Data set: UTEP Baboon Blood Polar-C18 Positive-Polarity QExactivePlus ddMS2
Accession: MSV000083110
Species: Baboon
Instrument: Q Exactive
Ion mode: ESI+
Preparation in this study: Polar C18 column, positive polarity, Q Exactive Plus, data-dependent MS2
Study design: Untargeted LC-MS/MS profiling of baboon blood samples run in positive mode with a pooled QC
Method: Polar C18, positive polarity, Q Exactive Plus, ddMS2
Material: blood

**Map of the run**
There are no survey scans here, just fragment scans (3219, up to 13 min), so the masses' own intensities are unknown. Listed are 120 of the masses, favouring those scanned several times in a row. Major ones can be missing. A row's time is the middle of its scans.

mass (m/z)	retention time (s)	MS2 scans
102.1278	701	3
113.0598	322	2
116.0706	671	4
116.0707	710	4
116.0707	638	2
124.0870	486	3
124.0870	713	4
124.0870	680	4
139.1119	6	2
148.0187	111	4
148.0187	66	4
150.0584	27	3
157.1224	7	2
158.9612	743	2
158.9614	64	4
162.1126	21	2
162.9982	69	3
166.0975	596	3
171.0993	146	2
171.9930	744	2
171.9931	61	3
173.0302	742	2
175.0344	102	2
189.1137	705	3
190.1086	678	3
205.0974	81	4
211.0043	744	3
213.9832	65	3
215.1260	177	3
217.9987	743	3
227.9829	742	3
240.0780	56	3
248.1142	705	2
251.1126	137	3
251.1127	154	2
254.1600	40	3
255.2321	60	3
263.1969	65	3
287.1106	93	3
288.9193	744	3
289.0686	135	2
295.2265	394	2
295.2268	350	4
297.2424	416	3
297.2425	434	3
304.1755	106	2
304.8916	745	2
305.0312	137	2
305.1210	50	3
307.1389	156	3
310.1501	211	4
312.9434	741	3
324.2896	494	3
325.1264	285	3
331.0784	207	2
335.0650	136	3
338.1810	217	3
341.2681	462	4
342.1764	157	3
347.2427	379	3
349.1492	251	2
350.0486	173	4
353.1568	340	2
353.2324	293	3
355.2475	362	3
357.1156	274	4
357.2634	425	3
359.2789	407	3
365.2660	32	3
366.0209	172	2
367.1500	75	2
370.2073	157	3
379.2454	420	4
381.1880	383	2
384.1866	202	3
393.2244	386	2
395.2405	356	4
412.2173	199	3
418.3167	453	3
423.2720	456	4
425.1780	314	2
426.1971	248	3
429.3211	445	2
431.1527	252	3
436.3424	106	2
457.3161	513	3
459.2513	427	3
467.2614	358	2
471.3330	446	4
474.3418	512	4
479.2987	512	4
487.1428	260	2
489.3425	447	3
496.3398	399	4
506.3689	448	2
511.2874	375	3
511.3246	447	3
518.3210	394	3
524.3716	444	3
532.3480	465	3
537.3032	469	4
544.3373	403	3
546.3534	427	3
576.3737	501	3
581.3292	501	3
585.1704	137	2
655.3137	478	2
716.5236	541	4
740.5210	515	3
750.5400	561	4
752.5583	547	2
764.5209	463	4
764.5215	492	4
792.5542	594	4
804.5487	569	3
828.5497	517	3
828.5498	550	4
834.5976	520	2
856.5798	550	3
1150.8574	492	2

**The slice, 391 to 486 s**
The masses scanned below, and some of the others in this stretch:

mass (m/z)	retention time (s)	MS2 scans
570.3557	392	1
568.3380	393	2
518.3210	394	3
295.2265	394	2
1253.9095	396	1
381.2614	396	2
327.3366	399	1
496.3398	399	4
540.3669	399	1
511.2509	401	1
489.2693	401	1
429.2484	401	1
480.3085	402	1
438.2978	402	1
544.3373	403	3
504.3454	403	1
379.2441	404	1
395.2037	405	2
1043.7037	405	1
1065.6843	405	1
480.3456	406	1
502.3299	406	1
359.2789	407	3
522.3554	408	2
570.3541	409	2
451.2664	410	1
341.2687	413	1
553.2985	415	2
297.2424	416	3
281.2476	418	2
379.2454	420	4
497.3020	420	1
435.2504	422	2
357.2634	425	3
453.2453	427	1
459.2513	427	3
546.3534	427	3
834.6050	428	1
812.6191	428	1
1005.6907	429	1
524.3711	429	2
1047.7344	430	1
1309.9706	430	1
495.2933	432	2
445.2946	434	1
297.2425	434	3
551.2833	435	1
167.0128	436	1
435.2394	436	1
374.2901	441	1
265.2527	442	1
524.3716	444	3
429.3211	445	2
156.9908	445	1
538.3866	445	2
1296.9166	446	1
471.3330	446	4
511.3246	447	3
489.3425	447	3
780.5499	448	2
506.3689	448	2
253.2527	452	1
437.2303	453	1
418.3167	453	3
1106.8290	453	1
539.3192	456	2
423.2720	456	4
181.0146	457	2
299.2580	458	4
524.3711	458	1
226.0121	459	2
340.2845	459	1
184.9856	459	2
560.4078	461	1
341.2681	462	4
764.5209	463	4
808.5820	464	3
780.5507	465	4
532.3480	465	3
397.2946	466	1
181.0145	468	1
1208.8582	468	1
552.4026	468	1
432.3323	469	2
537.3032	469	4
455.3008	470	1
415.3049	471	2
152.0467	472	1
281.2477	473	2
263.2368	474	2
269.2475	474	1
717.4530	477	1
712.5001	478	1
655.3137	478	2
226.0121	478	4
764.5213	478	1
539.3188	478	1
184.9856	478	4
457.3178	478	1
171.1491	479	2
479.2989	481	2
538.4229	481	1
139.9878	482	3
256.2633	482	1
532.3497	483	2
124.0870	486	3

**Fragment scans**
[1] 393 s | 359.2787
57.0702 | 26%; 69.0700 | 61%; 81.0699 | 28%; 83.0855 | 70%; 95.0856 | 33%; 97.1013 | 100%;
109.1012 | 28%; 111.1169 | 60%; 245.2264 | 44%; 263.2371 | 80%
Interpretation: C20H39O5+; most likely C20H38O5 as [M+H]+. No structure assigned.
Peak assignments: 57.0702 C4H9+ | 69.0700 C5H9+ | 81.0699 C6H9+ | 83.0855 C6H11+ | 95.0856 C7H11+ | 97.1013 C7H13+ | 109.1012 C8H13+ | 111.1169 C8H15+ | 245.2264 C18H29+ | 263.2371 C18H31O+

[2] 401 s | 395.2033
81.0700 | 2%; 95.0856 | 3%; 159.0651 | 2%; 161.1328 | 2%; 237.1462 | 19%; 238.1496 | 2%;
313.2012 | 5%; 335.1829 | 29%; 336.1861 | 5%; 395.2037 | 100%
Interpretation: C19H32NaO7+; most likely C19H32O7 as [M+Na]+. No structure assigned.
Peak assignments: 81.0700 C6H9+ | 95.0856 C7H11+ | 159.0651 C7H11O4+ | 161.1328 C12H17+ | 237.1462 C12H22NaO3+ | 313.2012 C17H29O5+ (loss of C2H3NaO2) | 335.1829 C17H28NaO5+ (loss of C2H4O2) | 395.2037 C19H32NaO7+ (precursor)

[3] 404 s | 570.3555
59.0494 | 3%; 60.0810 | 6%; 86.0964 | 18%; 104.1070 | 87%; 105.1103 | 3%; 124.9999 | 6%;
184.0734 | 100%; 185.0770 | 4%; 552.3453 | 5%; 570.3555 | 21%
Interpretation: Fragments are those of a lysophosphatidylcholine. Mass fits LPC 22:5, C30H52NO7P, as [M+H]+.
Peak assignments: 60.0810 C3H10N+ | 86.0964 C5H12N+ | 104.1070 C5H14NO+ | 124.9999 C2H6O4P+ | 184.0734 C5H15NO4P+ | 552.3453 C30H51NO6P+ (loss of H2O) | 570.3555 C30H53NO7P+ (precursor)

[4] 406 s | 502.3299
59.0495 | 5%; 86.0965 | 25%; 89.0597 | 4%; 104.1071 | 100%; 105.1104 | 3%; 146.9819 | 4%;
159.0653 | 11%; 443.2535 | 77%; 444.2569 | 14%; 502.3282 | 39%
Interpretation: C24H50NNaO6P+; most likely C24H50NO6P as [M+Na]+. No structure assigned.
Peak assignments: 59.0495 C3H7O+ | 86.0965 C5H12N+ | 104.1071 C5H14NO+ | 146.9819 C2H5NaO4P+ | 443.2535 C21H41NaO6P+ (loss of C3H9N) | 502.3282 C24H50NNaO6P+ (precursor)

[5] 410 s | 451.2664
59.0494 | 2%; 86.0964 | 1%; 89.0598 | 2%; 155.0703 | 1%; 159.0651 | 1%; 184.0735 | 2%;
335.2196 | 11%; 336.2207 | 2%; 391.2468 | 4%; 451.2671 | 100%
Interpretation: Losses from the precursor: C2H4O2 to 391.2468. By mass alone: 155.0703 C8H11O3+, 89.0598 C4H9O2+, 86.0964 C5H12N+, 59.0494 C3H7O+.

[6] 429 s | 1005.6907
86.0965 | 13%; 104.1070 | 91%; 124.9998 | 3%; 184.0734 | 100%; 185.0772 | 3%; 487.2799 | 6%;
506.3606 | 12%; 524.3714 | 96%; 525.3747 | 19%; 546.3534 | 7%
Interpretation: By mass alone: 104.1070 C5H14NO+, 86.0965 C5H12N+.

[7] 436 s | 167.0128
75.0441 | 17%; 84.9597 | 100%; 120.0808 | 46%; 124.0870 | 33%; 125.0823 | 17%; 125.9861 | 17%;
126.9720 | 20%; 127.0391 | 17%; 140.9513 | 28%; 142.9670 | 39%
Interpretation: Reads as inorganic or metal-containing ion.

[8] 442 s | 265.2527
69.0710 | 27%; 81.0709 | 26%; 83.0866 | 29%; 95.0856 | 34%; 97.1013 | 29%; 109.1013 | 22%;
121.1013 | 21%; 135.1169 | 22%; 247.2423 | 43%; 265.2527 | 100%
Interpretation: Ion formula C18H33O+; adduct and structure open. Class: Fatty Acyls.
Peak assignments: 83.0866 C6H11+ | 95.0856 C7H11+ | 97.1013 C7H13+ | 109.1013 C8H13+ | 121.1013 C9H13+ | 135.1169 C10H15+ | 247.2423 C18H31+ (loss of H2O) | 265.2527 C18H33O+ (precursor)

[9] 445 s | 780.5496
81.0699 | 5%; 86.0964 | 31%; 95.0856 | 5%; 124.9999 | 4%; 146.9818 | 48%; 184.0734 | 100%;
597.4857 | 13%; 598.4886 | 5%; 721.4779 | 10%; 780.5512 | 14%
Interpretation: Ion formula C42H80NNaO8P+; adduct and structure open.
Peak assignments: 81.0699 C6H9+ | 86.0964 C5H12N+ | 95.0856 C7H11+ | 146.9818 C2H5NaO4P+ | 721.4779 C39H71NaO8P+ (loss of C3H9N) | 780.5512 C42H80NNaO8P+ (precursor)

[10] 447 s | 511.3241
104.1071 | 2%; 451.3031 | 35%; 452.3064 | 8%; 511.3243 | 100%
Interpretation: C26H48NaO8+; most likely C26H48O8 as [M+Na]+. No structure assigned.
Structure candidates for C26H48O8 [M+Na]+, most likely first: 0.08 CCCCCCCCCCCCCC(CCC(CC(=O)OC(CO)CO)OC(C)=O)OC(C)=O | 0.03 CC(=O)OC(CCCCCCCCCCCCCC(C)OC1OC(C)C(O)CC1O)CC(=O)O (in silico) | 0.89 none of these
Peak assignments: 451.3031 C24H44NaO6+ (loss of C2H4O2) | 511.3243 C26H48NaO8+ (precursor)

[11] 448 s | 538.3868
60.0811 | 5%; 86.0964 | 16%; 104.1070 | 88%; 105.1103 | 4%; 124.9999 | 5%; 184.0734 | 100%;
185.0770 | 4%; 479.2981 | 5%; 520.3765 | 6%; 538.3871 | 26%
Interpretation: Level 3: LPC 19:0 | C27H56NO7P | [M+H]+.
Peak assignments: 60.0811 C3H10N+ | 86.0964 C5H12N+ | 104.1070 C5H14NO+ | 124.9999 C2H6O4P+ | 184.0734 C5H15NO4P+ | 520.3765 C27H55NO6P+ (loss of H2O) | 538.3871 C27H57NO7P+ (precursor)

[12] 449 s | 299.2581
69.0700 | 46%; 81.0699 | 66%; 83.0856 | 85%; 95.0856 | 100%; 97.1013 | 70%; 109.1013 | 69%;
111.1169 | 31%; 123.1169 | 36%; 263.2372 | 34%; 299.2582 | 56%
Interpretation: Ion formula C18H35O3+; adduct and structure open.
Peak assignments: 69.0700 C5H9+ | 81.0699 C6H9+ | 83.0856 C6H11+ | 95.0856 C7H11+ | 97.1013 C7H13+ | 109.1013 C8H13+ | 111.1169 C8H15+ | 123.1169 C9H15+ | 263.2372 C18H31O+ (loss of 2 H2O) | 299.2582 C18H35O3+ (precursor)

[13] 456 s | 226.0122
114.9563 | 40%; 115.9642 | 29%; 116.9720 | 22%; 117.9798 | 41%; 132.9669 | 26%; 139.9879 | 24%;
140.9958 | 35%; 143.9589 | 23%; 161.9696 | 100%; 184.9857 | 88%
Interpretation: Reads as inorganic or metal-containing ion.

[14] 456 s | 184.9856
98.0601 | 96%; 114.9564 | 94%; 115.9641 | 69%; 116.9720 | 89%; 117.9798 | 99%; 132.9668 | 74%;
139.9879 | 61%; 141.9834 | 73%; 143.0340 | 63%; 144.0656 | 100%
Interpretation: Reads as inorganic or metal-containing ion. This scan alone may not settle the call.

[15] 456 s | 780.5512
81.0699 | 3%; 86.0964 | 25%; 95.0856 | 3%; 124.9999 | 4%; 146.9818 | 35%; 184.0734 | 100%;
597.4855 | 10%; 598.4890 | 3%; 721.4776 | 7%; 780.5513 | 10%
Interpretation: Likely the lipid PC 36:5 (C44H78NO8P, [M+H]+).
Peak assignments: 86.0964 C5H12N+ | 124.9999 C2H6O4P+ | 184.0734 C5H15NO4P+ | 721.4776 C41H70O8P+ (loss of C3H9N) | 780.5513 C44H79NO8P+ (precursor)

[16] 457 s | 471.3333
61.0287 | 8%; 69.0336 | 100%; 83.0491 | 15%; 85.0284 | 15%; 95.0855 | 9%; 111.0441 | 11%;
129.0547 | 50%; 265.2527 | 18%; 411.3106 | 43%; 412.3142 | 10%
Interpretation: Tentative composition C26H47O7+. This ion alone may not settle the call.
Peak assignments: 61.0287 C2H5O2+ | 69.0336 C4H5O+ | 83.0491 C5H7O+ | 85.0284 C4H5O2+ | 95.0855 C7H11+ | 111.0441 C6H7O2+ | 129.0547 C6H9O3+ | 265.2527 C18H33O+ | 411.3106 C24H43O5+ (loss of C2H4O2)

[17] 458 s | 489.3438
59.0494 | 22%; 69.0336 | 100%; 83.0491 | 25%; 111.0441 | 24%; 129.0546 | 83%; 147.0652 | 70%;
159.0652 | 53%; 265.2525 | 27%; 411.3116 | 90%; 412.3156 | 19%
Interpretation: Appears at about the same time as scan 10, and the two masses fit one molecule, C26H48O8, as [M+Na]+ there and [M+H]+ here. The ion is then C26H49O8+.
Peak assignments: 59.0494 C3H7O+ | 69.0336 C4H5O+ | 83.0491 C5H7O+ | 111.0441 C6H7O2+ | 129.0546 C6H9O3+ | 147.0652 C6H11O4+ | 159.0652 C7H11O4+ | 265.2525 C18H33O+ | 411.3116 C24H43O5+ (loss of C2H6O3)

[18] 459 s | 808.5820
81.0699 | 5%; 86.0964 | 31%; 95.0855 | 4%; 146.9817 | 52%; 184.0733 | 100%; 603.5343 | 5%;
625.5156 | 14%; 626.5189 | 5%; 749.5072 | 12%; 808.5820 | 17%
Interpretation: Tentative composition C44H84NNaO8P+.
Peak assignments: 81.0699 C6H9+ | 86.0964 C5H12N+ | 95.0855 C7H11+ | 146.9817 C2H5NaO4P+ | 749.5072 C41H75NaO8P+ (loss of C3H9N) | 808.5820 C44H84NNaO8P+ (precursor)

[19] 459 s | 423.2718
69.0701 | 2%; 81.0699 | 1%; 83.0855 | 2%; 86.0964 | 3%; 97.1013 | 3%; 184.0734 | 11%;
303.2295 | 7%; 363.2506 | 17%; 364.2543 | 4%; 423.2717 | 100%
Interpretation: Losses from the precursor: C2H4O2 to 363.2506. By mass alone: 97.1013 C7H13+, 86.0964 C5H12N+, 83.0855 C6H11+, 81.0699 C6H9+, 69.0701 C5H9+.

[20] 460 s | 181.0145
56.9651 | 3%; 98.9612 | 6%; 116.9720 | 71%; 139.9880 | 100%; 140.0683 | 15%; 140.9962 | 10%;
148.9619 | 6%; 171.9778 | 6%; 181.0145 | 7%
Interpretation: Reads as inorganic or metal-containing ion.

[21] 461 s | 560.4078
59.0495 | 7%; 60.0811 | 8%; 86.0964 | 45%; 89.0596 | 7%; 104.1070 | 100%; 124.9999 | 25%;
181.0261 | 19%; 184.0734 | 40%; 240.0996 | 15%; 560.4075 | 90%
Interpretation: C30H59NO6P+; most likely C30H58NO6P as [M+H]+. No structure assigned.
Peak assignments: 59.0495 C3H7O+ | 60.0811 C3H10N+ | 86.0964 C5H12N+ | 104.1070 C5H14NO+ | 124.9999 C2H6O4P+ | 181.0261 C5H10O5P+ | 184.0734 C5H15NO4P+ | 240.0996 C8H19NO5P+ | 560.4075 C30H59NO6P+ (precursor)

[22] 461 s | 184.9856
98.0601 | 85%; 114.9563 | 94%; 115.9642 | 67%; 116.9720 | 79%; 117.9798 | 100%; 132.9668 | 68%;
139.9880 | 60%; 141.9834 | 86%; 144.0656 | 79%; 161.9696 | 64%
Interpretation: Reads as inorganic or metal-containing ion.

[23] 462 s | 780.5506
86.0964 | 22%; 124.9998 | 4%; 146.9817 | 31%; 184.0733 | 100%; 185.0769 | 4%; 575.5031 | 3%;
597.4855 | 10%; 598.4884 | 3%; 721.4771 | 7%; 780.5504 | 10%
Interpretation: Likely the lipid PC 36:5 (C44H78NO8P, [M+H]+).
Peak assignments: 86.0964 C5H12N+ | 124.9998 C2H6O4P+ | 184.0733 C5H15NO4P+ | 721.4771 C41H70O8P+ (loss of C3H9N) | 780.5504 C44H79NO8P+ (precursor)

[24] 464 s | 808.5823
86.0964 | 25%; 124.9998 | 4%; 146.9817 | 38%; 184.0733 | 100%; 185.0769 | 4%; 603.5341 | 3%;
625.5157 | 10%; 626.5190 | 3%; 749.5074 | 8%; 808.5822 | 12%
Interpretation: Tentative composition C44H84NNaO8P+.
Peak assignments: 86.0964 C5H12N+ | 146.9817 C2H5NaO4P+ | 749.5074 C41H75NaO8P+ (loss of C3H9N) | 808.5822 C44H84NNaO8P+ (precursor)

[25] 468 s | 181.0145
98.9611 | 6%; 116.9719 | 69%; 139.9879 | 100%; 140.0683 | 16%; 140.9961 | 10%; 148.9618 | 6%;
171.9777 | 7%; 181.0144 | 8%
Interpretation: Reads as inorganic or metal-containing ion.

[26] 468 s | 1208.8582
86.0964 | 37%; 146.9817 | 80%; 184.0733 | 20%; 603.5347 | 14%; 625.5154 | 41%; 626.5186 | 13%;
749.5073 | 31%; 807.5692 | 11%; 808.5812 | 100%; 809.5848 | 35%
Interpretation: By mass alone: 86.0964 C5H12N+.

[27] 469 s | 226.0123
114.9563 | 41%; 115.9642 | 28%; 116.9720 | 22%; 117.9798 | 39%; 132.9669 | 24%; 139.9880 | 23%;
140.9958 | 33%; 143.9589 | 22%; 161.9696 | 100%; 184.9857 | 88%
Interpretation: Reads as inorganic or metal-containing ion.

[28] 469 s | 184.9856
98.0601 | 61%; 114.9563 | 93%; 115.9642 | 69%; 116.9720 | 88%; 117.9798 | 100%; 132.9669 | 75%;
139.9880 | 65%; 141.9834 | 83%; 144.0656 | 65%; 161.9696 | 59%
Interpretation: Reads as inorganic or metal-containing ion.

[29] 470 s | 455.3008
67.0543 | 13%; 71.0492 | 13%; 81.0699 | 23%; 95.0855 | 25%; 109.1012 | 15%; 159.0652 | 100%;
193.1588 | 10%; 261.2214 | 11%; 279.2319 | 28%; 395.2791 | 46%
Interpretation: Tentative composition C25H43O7+.
Peak assignments: 67.0543 C5H7+ | 71.0492 C4H7O+ | 81.0699 C6H9+ | 95.0855 C7H11+ | 109.1012 C8H13+ | 159.0652 C7H11O4+ | 193.1588 C13H21O+ | 261.2214 C18H29O+ | 279.2319 C18H31O2+ | 395.2791 C23H39O5+ (loss of C2H4O2)

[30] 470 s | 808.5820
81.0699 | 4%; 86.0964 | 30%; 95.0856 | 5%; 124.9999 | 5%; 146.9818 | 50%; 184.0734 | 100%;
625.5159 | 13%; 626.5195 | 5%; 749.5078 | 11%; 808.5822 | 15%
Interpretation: Tentative composition C44H84NNaO8P+.
Peak assignments: 81.0699 C6H9+ | 86.0964 C5H12N+ | 95.0856 C7H11+ | 146.9818 C2H5NaO4P+ | 749.5078 C41H75NaO8P+ (loss of C3H9N) | 808.5822 C44H84NNaO8P+ (precursor)

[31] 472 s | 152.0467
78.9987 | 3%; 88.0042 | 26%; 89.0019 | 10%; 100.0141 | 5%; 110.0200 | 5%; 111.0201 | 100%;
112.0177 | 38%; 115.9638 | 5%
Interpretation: Tentative composition C6H11KNO+. This ion alone may not settle the call.
Peak assignments: 111.0201 C4H8KO+ (loss of C2H3N)

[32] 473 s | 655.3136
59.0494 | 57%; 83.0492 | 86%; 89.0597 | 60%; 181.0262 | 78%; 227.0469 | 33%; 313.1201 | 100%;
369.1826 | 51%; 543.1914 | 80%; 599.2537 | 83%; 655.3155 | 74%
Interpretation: Tentative composition C37H43N4O7+. This spectrum alone may not be enough to confirm it.
Peak assignments: 59.0494 C3H7O+ | 83.0492 C5H7O+ | 313.1201 C20H15N3O+• | 369.1826 C21H25N2O4+ | 655.3155 C37H43N4O7+ (precursor)

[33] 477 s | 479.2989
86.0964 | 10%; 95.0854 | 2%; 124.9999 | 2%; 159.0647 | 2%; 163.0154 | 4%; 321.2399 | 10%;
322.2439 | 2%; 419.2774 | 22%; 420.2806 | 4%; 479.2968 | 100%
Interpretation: Losses from the precursor: C2H4O2 to 419.2774. By mass alone: 95.0854 C7H11+, 86.0964 C5H12N+.

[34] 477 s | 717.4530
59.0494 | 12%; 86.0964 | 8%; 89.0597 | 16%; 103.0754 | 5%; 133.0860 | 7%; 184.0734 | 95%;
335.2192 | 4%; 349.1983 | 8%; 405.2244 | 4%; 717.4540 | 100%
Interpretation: By mass alone: 133.0860 C6H13O3+, 103.0754 C5H11O2+, 89.0597 C4H9O2+, 86.0964 C5H12N+, 59.0494 C3H7O+.

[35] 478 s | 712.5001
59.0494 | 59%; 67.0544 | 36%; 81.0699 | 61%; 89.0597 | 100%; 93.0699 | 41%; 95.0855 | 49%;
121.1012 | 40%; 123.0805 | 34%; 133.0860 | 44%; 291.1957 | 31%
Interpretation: Tentative formulas, best first: C39H70NO10+, score 0.77. If C39H70NO10+: assigned product ions: 291.1957 C18H27O3+, 123.0805 C8H11O+, 121.1012 C9H13+, 95.0855 C7H11+, 93.0699 C7H9+, 81.0699 C6H9+, 67.0544 C5H7+, 59.0494 C3H7O+.

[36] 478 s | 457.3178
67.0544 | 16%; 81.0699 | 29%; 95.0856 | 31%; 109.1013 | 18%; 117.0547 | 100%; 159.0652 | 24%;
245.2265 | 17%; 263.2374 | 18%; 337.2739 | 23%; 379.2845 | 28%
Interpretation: Tentative composition C25H45O7+.
Peak assignments: 67.0544 C5H7+ | 81.0699 C6H9+ | 95.0856 C7H11+ | 109.1013 C8H13+ | 117.0547 C5H9O3+ | 159.0652 C7H11O4+ | 245.2265 C18H29+ | 263.2374 C18H31O+ | 337.2739 C21H37O3+ | 379.2845 C23H39O4+ (loss of C2H6O3)

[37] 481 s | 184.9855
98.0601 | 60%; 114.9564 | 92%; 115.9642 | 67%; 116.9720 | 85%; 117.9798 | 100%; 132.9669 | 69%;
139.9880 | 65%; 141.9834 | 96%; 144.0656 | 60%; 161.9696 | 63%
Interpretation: Reads as inorganic or metal-containing ion.

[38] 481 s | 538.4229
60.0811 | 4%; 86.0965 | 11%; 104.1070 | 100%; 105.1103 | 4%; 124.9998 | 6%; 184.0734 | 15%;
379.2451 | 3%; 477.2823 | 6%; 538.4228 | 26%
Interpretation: C28H61NO6P+; most likely C28H60NO6P as [M+H]+. No structure assigned.
Peak assignments: 86.0965 C5H12N+ | 104.1070 C5H14NO+ | 124.9998 C2H6O4P+ | 184.0734 C5H15NO4P+ | 538.4228 C28H61NO6P+ (precursor)

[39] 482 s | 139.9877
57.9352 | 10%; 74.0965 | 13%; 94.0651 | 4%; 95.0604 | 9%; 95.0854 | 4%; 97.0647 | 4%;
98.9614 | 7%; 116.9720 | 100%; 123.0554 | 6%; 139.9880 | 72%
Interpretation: Reads as inorganic or metal-containing ion. This scan alone may not settle the call.

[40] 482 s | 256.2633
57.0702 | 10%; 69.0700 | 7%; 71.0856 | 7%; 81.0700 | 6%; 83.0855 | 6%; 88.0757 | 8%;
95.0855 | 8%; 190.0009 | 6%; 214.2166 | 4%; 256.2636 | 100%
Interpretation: Tentatively Palmitamide, CCCCCCCCCCCCCCCC(N)=O or a related isomer (C16H33NO, [M+H]+).
Peak assignments: 57.0702 C4H9+ | 69.0700 C5H9+ | 71.0856 C5H11+ | 81.0700 C6H9+ | 83.0855 C6H11+ | 88.0757 C4H10NO+ | 95.0855 C7H11+ | 214.2166 C13H28NO+ (loss of C3H6) | 256.2636 C16H34NO+ (precursor)

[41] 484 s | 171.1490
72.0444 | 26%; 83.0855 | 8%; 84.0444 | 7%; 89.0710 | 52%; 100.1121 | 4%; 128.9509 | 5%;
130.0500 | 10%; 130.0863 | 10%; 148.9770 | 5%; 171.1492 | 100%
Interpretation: C9H19N2O+; most likely C9H18N2O as [M+H]+. No structure assigned.
Structure candidates for C9H18N2O [M+H]+, most likely first: 0.14 3-Cyclohexyl-1,1-dimethylurea, CN(C)C(=O)NC1CCCCC1 | 0.86 none of these
Peak assignments: 72.0444 C3H6NO+ (loss of C6H13N) | 83.0855 C6H11+ (loss of C3H8N2O) | 84.0444 C4H6NO+ (loss of C5H13N) | 89.0710 C3H9N2O+ (loss of C6H10) | 100.1121 C6H14N+ (loss of C3H5NO) | 171.1492 C9H19N2O+ (precursor)

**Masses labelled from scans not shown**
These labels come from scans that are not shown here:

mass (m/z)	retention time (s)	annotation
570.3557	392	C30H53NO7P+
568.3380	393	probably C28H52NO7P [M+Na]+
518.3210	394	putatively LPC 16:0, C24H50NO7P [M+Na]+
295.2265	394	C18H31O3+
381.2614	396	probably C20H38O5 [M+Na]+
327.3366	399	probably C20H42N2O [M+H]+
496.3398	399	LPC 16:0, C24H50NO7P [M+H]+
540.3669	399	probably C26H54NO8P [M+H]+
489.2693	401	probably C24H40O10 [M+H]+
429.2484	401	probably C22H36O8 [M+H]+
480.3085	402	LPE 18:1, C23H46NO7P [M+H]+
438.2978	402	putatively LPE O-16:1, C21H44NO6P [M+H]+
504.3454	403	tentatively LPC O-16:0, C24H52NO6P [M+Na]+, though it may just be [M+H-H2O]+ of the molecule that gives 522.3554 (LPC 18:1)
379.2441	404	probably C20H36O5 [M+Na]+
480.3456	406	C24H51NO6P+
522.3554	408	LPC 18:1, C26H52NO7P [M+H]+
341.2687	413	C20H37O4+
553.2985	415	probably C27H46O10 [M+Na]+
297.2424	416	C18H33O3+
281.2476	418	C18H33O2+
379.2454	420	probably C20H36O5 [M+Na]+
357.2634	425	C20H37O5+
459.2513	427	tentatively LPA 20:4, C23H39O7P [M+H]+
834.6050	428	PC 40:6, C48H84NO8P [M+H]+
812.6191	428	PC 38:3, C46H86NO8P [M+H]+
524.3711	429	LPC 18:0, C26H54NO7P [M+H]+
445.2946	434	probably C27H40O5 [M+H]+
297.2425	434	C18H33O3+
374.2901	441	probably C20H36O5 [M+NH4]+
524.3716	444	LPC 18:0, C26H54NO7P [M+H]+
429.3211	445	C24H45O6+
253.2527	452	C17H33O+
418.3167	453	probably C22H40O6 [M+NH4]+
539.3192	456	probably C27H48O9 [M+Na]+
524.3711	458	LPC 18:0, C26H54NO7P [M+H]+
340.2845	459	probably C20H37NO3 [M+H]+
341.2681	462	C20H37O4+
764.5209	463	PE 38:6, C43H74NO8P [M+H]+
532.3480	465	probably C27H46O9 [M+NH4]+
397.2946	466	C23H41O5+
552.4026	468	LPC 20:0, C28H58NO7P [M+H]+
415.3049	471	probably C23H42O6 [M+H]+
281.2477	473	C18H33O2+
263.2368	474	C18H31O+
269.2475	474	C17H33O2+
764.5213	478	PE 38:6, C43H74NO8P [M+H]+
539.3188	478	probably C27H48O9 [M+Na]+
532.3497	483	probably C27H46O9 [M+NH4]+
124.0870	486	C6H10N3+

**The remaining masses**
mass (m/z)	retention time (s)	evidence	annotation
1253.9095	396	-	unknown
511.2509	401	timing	probably [M+Na]+ of the molecule that gives 489.2693 (C24H40O10)
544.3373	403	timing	probably [M+Na]+ of the molecule that gives 522.3554 (LPC 18:1)
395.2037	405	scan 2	probably C19H32O7 [M+Na]+
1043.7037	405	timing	probably [2M+H]+ of the molecule that gives 522.3554 (LPC 18:1)
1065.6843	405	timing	probably [2M+Na]+ of the molecule that gives 522.3554 (LPC 18:1)
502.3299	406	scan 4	probably C24H50NO6P [M+Na]+
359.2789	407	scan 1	probably C20H38O5 [M+H]+
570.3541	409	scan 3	LPC 22:5, C30H52NO7P [M+H]+
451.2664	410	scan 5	unknown
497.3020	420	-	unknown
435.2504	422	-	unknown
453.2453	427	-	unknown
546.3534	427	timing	probably [M+Na]+ of the molecule that gives 524.3711 (LPC 18:0)
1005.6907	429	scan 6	unknown
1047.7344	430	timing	probably [2M+H]+ of the molecule that gives 524.3711 (LPC 18:0)
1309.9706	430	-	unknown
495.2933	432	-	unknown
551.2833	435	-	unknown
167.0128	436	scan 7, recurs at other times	probably an inorganic or metal-containing ion (perhaps background, or a peak's tail)
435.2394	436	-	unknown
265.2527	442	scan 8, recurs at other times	C18H33O+ (perhaps background, or a peak's tail)
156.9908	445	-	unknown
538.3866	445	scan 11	LPC 19:0, C27H56NO7P [M+H]+
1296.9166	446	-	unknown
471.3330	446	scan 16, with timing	probably [M+H-H2O]+ of the molecule that gives 489.3425 (C26H48O8)
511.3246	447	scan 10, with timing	probably [M+Na]+ of the molecule that gives 489.3425 (C26H48O8)
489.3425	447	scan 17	probably C26H48O8 [M+H]+
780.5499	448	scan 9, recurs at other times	C42H80NNaO8P+ (perhaps background, or a peak's tail)
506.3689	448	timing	probably [M+NH4]+ of the molecule that gives 489.3425 (C26H48O8)
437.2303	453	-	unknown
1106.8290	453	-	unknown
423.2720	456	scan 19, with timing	probably [M+Na]+ of the molecule that gives 418.3167 (C22H40O6)
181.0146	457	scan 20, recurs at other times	probably an inorganic or metal-containing ion (perhaps background, or a peak's tail)
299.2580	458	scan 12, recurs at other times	C18H35O3+ (perhaps background, or a peak's tail)
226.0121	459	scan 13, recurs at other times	probably an inorganic or metal-containing ion (perhaps background, or a peak's tail)
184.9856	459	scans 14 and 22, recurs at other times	probably an inorganic or metal-containing ion (perhaps background, or a peak's tail)
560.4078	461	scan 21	probably C30H58NO6P [M+H]+
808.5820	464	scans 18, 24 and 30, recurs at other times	tentatively C44H84NNaO8P+ (perhaps background, or a peak's tail)
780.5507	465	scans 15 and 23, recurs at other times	likely PC 36:5, C44H78NO8P [M+H]+ (perhaps background, or a peak's tail)
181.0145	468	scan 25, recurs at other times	probably an inorganic or metal-containing ion (perhaps background, or a peak's tail)
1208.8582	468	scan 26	unknown
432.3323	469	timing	probably [M+NH4]+ of the molecule that gives 415.3049 (C23H42O6)
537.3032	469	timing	probably [M+Na]+ of the molecule that gives 532.3480 (C27H46O9)
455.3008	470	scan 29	tentatively C25H43O7+
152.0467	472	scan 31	tentatively C6H11KNO+
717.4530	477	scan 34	unknown
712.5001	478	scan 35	unknown
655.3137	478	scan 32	tentatively C37H43N4O7+
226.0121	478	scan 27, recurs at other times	probably an inorganic or metal-containing ion (perhaps background, or a peak's tail)
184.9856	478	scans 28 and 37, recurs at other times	probably an inorganic or metal-containing ion (perhaps background, or a peak's tail)
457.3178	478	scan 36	tentatively C25H45O7+
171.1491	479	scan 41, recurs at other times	probably C9H18N2O [M+H]+ (perhaps background, or a peak's tail)
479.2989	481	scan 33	unknown
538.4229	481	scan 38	probably C28H60NO6P [M+H]+
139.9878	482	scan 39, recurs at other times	probably an inorganic or metal-containing ion (perhaps background, or a peak's tail)
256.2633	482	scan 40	tentatively Palmitamide or an isomer, C16H33NO [M+H]+, usually a lab contaminant

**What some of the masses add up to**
- At 401 s, 2 masses probably come from one molecule, C24H40O10: 489.2693 [M+H]+ and 511.2509 [M+Na]+.
- At 408 s, 4 masses probably come from one molecule, LPC 18:1 (C26H52NO7P): 522.3554 [M+H]+, 544.3373 [M+Na]+, 1043.7037 [2M+H]+ and 1065.6843 [2M+Na]+.
- At 429 s, 3 masses probably come from one molecule, LPC 18:0 (C26H54NO7P): 524.3711 [M+H]+, 546.3534 [M+Na]+ and 1047.7344 [2M+H]+.
- At 447 s, 4 masses probably come from one molecule, C26H48O8: 489.3425 [M+H]+, 511.3246 [M+Na]+, 506.3689 [M+NH4]+ and 471.3330 [M+H-H2O]+.
- At 453 s, 2 masses probably come from one molecule, C22H40O6: 418.3167 [M+NH4]+ and 423.2720 [M+Na]+.
- At 465 s, 2 masses probably come from one molecule, C27H46O9: 532.3480 [M+NH4]+ and 537.3032 [M+Na]+.
- At 471 s, 2 masses probably come from one molecule, C23H42O6: 415.3049 [M+H]+ and 432.3323 [M+NH4]+.